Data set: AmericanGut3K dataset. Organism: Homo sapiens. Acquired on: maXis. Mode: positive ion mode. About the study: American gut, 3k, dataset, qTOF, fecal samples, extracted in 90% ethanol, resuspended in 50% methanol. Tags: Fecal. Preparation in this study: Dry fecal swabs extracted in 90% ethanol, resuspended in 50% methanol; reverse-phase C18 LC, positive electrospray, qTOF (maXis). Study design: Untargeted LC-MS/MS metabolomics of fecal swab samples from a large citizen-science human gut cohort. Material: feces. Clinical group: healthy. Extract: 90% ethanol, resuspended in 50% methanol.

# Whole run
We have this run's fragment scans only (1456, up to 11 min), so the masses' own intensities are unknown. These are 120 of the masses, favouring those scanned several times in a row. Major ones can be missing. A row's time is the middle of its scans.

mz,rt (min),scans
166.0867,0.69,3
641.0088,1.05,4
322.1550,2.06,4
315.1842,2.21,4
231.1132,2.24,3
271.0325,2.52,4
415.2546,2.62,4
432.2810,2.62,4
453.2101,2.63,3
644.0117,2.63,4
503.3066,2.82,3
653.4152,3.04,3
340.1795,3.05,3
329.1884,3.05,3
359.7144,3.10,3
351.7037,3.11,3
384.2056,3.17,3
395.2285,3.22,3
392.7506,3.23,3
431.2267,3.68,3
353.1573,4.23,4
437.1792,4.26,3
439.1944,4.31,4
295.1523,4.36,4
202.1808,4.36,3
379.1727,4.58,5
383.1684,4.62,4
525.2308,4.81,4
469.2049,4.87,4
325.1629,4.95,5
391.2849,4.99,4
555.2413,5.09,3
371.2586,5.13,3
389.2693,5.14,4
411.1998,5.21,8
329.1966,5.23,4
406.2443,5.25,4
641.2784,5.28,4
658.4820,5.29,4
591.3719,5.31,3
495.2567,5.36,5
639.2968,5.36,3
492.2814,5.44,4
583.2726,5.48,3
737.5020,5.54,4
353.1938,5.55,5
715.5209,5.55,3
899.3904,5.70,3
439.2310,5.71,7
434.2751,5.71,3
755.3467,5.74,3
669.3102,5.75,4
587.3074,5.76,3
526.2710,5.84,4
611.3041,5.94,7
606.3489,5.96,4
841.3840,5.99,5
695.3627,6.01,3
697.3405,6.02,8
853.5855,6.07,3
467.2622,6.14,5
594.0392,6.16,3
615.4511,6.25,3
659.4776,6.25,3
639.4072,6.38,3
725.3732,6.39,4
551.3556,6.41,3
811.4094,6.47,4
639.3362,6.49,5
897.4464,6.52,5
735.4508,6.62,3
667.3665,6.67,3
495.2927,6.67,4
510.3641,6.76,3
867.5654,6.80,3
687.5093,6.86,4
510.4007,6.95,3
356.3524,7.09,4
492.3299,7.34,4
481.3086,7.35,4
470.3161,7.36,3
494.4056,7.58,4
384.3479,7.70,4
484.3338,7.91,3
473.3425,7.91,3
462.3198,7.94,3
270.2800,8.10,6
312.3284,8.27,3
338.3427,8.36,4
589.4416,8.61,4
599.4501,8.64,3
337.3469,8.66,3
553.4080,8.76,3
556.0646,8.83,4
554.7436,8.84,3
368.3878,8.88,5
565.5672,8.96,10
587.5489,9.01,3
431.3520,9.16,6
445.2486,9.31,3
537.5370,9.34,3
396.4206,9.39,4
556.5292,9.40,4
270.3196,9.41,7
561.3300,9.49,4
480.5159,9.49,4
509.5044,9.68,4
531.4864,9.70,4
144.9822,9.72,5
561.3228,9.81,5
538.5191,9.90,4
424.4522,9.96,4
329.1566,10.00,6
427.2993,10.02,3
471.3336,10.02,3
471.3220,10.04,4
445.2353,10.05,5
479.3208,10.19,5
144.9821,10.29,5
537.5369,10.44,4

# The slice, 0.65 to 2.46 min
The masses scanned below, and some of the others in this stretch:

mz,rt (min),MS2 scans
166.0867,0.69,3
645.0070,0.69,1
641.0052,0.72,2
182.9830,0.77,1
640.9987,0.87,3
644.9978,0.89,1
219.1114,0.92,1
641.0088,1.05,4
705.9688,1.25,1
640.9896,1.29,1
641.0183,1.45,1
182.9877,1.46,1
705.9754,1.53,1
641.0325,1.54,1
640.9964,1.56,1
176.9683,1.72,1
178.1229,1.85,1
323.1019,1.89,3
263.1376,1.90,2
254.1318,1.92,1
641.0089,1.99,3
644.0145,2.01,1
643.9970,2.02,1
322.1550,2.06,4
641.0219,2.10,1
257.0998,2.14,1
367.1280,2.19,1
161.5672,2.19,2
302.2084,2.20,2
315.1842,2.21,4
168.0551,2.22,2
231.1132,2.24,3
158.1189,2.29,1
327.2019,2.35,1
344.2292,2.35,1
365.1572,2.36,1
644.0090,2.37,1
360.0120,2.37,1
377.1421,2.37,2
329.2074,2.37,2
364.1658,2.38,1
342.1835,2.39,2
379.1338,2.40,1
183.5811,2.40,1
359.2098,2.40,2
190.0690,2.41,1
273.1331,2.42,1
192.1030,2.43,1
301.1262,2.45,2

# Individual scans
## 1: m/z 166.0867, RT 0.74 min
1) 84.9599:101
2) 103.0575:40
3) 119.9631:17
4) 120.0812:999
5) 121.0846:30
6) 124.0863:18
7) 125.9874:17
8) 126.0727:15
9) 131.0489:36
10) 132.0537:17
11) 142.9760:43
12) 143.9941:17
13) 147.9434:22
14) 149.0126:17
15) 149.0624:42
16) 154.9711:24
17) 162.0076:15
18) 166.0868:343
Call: Likely Phenylalanine, NC(Cc1ccccc1)C(=O)O (C9H11NO2, [M+H]+). This scan alone may not settle the call.
Possible structures for C9H11NO2 [M+H]+ (probability): 85% Phenylalanine, NC(Cc1ccccc1)C(=O)O; 15% not listed
Assigned peaks: 120.0812 = C8H10N+ phenylalanine immonium; 166.0868 = precursor

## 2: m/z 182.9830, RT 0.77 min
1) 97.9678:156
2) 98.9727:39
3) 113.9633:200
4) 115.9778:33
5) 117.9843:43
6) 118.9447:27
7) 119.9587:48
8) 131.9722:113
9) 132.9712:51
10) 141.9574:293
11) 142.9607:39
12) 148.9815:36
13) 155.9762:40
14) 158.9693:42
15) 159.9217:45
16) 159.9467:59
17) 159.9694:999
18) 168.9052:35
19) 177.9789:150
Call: Likely inorganic or metal-containing ion.

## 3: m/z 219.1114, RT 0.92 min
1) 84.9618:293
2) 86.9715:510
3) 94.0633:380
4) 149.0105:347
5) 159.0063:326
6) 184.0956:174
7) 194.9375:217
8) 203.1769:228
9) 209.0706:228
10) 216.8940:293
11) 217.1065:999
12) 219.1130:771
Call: Tentative composition C12H15N2O2+. This scan alone may not settle the call.

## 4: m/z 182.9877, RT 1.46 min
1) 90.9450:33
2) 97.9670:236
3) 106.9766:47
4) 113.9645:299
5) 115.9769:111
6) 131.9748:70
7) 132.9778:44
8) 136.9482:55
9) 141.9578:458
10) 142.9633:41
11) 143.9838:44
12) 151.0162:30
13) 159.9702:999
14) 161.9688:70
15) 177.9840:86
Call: Likely inorganic or metal-containing ion.

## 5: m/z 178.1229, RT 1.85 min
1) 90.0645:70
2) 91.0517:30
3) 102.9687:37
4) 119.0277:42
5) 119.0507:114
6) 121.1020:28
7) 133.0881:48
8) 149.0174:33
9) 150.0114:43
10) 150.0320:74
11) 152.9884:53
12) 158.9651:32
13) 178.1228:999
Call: Tentative composition C11H16NO+.

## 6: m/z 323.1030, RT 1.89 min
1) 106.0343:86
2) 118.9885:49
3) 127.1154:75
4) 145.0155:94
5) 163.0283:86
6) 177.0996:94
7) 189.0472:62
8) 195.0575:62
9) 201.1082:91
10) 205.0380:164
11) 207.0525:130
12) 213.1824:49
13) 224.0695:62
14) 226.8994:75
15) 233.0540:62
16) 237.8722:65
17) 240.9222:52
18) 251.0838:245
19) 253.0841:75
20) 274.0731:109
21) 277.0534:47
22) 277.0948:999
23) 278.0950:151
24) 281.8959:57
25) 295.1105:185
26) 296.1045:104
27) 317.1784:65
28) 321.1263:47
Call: Tentative composition C18H15N2O4+.
Assigned peaks: 207.0525 = C10H9NO4+•; 224.0695 = C14H10NO2+ (loss of C4H5NO2); 233.0540 = C11H9N2O4+ (loss of C7H6); 253.0841 = C16H13O3+ (loss of C2H2N2O); 274.0731 = C17H10N2O2+•; 277.0948 = C17H13N2O2+ (loss of CH2O2)

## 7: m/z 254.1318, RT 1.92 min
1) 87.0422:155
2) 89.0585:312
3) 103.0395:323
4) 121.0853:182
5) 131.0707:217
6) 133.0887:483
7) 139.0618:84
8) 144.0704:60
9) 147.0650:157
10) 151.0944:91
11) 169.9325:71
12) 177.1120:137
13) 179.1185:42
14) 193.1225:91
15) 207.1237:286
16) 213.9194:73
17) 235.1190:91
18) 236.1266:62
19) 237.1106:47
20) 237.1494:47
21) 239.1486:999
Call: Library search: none. Formula: undetermined. Low-mass fragments fit 89.0585 C4H9O2+. Often a marker: 89.0585 (polyethylene glycol unit); isomers are possible.

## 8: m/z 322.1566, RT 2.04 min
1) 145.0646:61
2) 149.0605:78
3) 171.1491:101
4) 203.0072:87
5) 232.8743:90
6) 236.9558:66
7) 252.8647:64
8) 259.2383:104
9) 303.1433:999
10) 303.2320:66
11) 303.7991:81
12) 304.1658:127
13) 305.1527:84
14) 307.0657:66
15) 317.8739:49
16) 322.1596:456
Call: Tentative composition C19H20N3O2+. This scan alone may not settle the call.

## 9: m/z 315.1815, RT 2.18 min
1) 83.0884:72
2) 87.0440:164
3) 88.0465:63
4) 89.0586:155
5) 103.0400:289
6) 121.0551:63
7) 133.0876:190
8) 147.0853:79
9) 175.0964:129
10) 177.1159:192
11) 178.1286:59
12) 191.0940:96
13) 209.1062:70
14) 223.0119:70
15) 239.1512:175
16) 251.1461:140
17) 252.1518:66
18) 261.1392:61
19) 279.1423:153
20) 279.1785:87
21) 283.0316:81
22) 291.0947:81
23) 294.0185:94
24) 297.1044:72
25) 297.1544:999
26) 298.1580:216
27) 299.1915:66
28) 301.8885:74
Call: Likely magnesium adduct ion: MgC15H31O3S+.

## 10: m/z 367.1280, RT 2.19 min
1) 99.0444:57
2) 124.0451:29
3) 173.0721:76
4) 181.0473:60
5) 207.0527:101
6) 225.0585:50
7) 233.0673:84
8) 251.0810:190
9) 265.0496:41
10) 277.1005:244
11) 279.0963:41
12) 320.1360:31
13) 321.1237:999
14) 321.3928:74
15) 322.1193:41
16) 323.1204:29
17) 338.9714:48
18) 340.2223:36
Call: Ion C20H19N2O5+, likely [M+H]+ of C20H18N2O5; structure open. This scan alone may not settle the call.
Assigned peaks: 99.0444 = C5H7O2+; 207.0527 = C10H9NO4+•; 251.0810 = C15H11N2O2+; 265.0496 = C16H9O4+; 279.0963 = C13H15N2O5+ (loss of C7H4); 321.1237 = C19H17N2O3+ (loss of CH2O2)

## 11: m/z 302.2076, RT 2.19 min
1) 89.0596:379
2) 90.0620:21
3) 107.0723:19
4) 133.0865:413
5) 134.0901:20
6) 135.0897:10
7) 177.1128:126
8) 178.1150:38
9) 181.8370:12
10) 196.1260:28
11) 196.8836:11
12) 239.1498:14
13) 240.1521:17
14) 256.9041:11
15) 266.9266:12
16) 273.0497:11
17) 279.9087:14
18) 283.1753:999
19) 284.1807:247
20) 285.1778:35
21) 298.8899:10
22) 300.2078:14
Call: Likely magnesium adduct ion: MgC16H31O2Na+.

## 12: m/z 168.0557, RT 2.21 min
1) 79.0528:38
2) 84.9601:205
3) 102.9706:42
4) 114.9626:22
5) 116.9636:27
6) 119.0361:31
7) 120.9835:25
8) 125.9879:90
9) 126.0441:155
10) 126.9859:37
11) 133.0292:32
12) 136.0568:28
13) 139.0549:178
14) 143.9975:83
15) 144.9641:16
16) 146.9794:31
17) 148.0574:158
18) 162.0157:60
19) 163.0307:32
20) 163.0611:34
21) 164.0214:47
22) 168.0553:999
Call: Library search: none. Formula: undetermined. Mass differences fit C2H2O to 126.0441. Low-mass fragments fit 139.0549 C11H7+.

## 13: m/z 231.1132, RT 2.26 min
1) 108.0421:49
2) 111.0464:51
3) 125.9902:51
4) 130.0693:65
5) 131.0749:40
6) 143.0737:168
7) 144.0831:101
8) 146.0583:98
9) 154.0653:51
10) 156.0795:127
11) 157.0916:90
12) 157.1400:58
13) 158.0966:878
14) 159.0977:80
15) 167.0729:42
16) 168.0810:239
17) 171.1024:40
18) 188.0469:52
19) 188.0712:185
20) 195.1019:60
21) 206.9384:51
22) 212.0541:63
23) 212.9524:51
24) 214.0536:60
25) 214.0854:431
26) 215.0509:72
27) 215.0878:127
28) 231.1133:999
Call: Likely Tetrahydroharman-3-carboxylic acid, CC1NC(C(=O)O)Cc2c1[nH]c1ccccc21 (C13H14N2O2, [M+H]+). This scan alone may not settle the call.
Possible structures for C13H14N2O2 [M+H]+ (probability): 79% Tetrahydroharman-3-carboxylic acid, CC1NC(C(=O)O)Cc2c1[nH]c1ccccc21; 21% not listed
Assigned peaks: 143.0737 = C10H9N+•; 154.0653 = C11H8N+ (loss of C2H7NO2); 156.0795 = C11H10N+ (loss of C2H5NO2); 158.0966 = C11H12N+ (loss of C2H3NO2); 168.0810 = C12H10N+ (loss of CH5NO2); 188.0712 = C11H10NO2+ (loss of C2H5N); 214.0854 = C13H12NO2+ (loss of NH3); 231.1133 = precursor

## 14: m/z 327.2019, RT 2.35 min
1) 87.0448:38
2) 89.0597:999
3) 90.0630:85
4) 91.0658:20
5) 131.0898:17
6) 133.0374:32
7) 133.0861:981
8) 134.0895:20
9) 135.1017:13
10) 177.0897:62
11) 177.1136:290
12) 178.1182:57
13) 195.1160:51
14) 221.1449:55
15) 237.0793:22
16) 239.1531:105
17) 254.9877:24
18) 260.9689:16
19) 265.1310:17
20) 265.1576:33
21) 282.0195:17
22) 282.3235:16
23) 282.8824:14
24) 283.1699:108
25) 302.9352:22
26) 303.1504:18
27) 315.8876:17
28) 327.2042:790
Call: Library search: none. Ranked ion formulas (unconfirmed): C14H31O8+, score 0.35; C15H27N4O4+, score 0.19. Low-mass fragments fit 133.0861 C6H13O3+, 89.0597 C4H9O2+. Often a marker: 133.0861 (polyethylene glycol unit), 89.0597 (polyethylene glycol unit); isomers are possible.

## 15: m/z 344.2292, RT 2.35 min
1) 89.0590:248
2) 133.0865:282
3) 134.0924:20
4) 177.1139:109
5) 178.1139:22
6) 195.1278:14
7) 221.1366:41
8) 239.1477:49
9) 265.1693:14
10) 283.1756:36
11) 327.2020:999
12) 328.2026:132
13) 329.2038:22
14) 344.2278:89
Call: Best structure, with high confidence: heptaethylene glycol, OCCOCCOCCOCCOCCOCCOCCO (C14H30O8, [M+NH4]+).
Possible structures for C14H30O8 [M+NH4]+ (probability): 97% heptaethylene glycol, OCCOCCOCCOCCOCCOCCOCCO; 3% not listed
Assigned peaks: 89.0590 = C4H9O2+; 133.0865 = C6H13O3+; 177.1139 = C11H15NO+•; 239.1477 = C10H23O6+; 327.2020 = C14H31O8+ (loss of NH3); 344.2278 = precursor

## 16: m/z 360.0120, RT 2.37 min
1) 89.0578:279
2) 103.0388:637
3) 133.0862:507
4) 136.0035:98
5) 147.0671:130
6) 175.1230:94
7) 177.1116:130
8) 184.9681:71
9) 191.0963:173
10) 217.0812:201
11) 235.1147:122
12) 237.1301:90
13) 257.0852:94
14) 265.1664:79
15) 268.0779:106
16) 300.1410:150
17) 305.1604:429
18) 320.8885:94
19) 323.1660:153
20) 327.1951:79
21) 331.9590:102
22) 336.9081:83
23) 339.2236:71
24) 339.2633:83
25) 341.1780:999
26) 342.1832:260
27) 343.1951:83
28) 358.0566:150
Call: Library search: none. Formula: undetermined. Low-mass fragments fit 133.0862 C6H13O3+, 103.0388 C4H7O3+. Often a marker: 133.0862 (polyethylene glycol unit); isomers are possible.

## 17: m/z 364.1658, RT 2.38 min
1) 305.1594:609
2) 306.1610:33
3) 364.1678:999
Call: The ion is C21H22N3O3+. This scan alone may not settle the call.

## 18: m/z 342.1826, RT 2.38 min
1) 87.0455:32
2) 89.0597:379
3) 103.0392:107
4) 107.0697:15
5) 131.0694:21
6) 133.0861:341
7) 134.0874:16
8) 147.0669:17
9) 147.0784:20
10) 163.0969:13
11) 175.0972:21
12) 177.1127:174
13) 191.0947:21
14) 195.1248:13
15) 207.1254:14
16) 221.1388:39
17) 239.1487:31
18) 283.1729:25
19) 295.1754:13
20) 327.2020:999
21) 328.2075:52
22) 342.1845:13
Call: Likely magnesium adduct ion: MgC18H28N3S+.

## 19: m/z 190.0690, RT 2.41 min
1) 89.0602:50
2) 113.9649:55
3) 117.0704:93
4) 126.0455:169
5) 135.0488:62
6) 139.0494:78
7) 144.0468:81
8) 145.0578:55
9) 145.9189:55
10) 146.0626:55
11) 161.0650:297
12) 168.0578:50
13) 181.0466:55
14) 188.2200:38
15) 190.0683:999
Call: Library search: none. Formula: undetermined. Low-mass fragments fit 139.0494 C6H7N2O2+, 117.0704 C9H9+, 89.0602 C4H9O2+. Often a marker: 89.0602 (polyethylene glycol unit); isomers are possible.

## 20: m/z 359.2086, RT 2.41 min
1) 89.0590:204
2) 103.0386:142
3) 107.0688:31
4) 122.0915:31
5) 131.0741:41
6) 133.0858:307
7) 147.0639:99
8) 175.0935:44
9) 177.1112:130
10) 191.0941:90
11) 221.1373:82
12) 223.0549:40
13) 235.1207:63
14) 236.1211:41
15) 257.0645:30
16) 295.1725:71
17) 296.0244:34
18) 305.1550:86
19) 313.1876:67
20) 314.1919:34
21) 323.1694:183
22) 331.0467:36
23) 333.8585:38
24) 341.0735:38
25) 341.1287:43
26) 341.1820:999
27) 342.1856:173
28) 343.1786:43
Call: Likely magnesium adduct ion: MgC17H35O4S+.

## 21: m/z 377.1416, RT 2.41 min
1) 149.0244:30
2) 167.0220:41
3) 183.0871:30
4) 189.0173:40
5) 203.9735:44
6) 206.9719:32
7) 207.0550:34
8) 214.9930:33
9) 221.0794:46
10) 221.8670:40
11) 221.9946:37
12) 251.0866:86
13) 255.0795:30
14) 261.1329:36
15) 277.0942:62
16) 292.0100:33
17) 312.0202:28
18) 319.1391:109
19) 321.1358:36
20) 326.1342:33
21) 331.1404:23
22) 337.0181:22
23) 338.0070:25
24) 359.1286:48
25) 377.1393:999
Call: Tentative composition C14H26NaO10+. This scan alone may not settle the call.

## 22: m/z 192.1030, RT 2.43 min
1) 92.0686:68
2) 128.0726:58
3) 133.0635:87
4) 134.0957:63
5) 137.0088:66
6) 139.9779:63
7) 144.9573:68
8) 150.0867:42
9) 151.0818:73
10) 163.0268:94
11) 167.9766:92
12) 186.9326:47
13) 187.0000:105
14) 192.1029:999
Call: Tentative composition C11H14NO2+. This scan alone may not settle the call.

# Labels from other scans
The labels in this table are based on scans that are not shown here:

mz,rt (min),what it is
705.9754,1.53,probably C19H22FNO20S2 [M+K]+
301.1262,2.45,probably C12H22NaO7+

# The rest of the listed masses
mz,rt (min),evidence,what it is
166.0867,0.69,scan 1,"likely Phenylalanine, C9H11NO2 [M+H]+"
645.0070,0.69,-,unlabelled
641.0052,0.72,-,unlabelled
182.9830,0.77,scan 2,probably an inorganic or metal-containing ion
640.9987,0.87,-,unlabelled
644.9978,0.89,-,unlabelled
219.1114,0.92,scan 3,tentatively C12H15N2O2+
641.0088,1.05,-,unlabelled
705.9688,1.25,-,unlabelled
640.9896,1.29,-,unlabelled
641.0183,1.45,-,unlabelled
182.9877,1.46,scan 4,probably an inorganic or metal-containing ion
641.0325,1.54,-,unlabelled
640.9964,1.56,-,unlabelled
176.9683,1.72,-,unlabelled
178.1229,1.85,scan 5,tentatively C11H16NO+
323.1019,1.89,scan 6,tentatively C18H15N2O4+
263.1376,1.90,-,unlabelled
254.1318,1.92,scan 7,unlabelled
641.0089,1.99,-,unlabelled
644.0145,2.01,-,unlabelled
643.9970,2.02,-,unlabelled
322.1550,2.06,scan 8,tentatively C19H20N3O2+
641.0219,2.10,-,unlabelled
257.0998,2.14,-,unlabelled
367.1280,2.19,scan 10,probably C20H18N2O5 [M+H]+
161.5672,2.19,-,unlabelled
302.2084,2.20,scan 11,probably a magnesium adduct ion
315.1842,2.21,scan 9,"probably a magnesium adduct ion, in a PEG-type series, so probably a contaminant"
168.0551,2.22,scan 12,unlabelled
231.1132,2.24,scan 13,"likely Tetrahydroharman-3-carboxylic acid, C13H14N2O2 [M+H]+"
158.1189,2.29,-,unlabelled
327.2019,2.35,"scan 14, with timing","probably [M+H]+ of the molecule that gives 344.2292 (heptaethylene glycol), usually a lab contaminant"
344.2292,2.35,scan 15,"heptaethylene glycol, C14H30O8 [M+NH4]+, usually a lab contaminant"
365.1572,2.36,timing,"probably [M+K]+ of the molecule that gives 344.2292 (heptaethylene glycol), usually a lab contaminant"
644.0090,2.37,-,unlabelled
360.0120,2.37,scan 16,unlabelled
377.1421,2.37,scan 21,tentatively C14H26NaO10+
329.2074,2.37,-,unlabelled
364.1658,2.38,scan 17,probably C21H22N3O3+
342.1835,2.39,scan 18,probably a magnesium adduct ion
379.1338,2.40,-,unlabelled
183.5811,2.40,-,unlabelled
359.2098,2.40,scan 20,"probably a magnesium adduct ion, in a PEG-type series, so probably a contaminant"
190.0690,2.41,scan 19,unlabelled
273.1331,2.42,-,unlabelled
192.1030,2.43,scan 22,tentatively C11H14NO2+

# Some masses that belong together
- At 2.35 min, 3 masses probably come from one molecule, heptaethylene glycol (C14H30O8), usually a lab contaminant: 344.2292 [M+NH4]+, 327.2019 [M+H]+ and 365.1572 [M+K]+.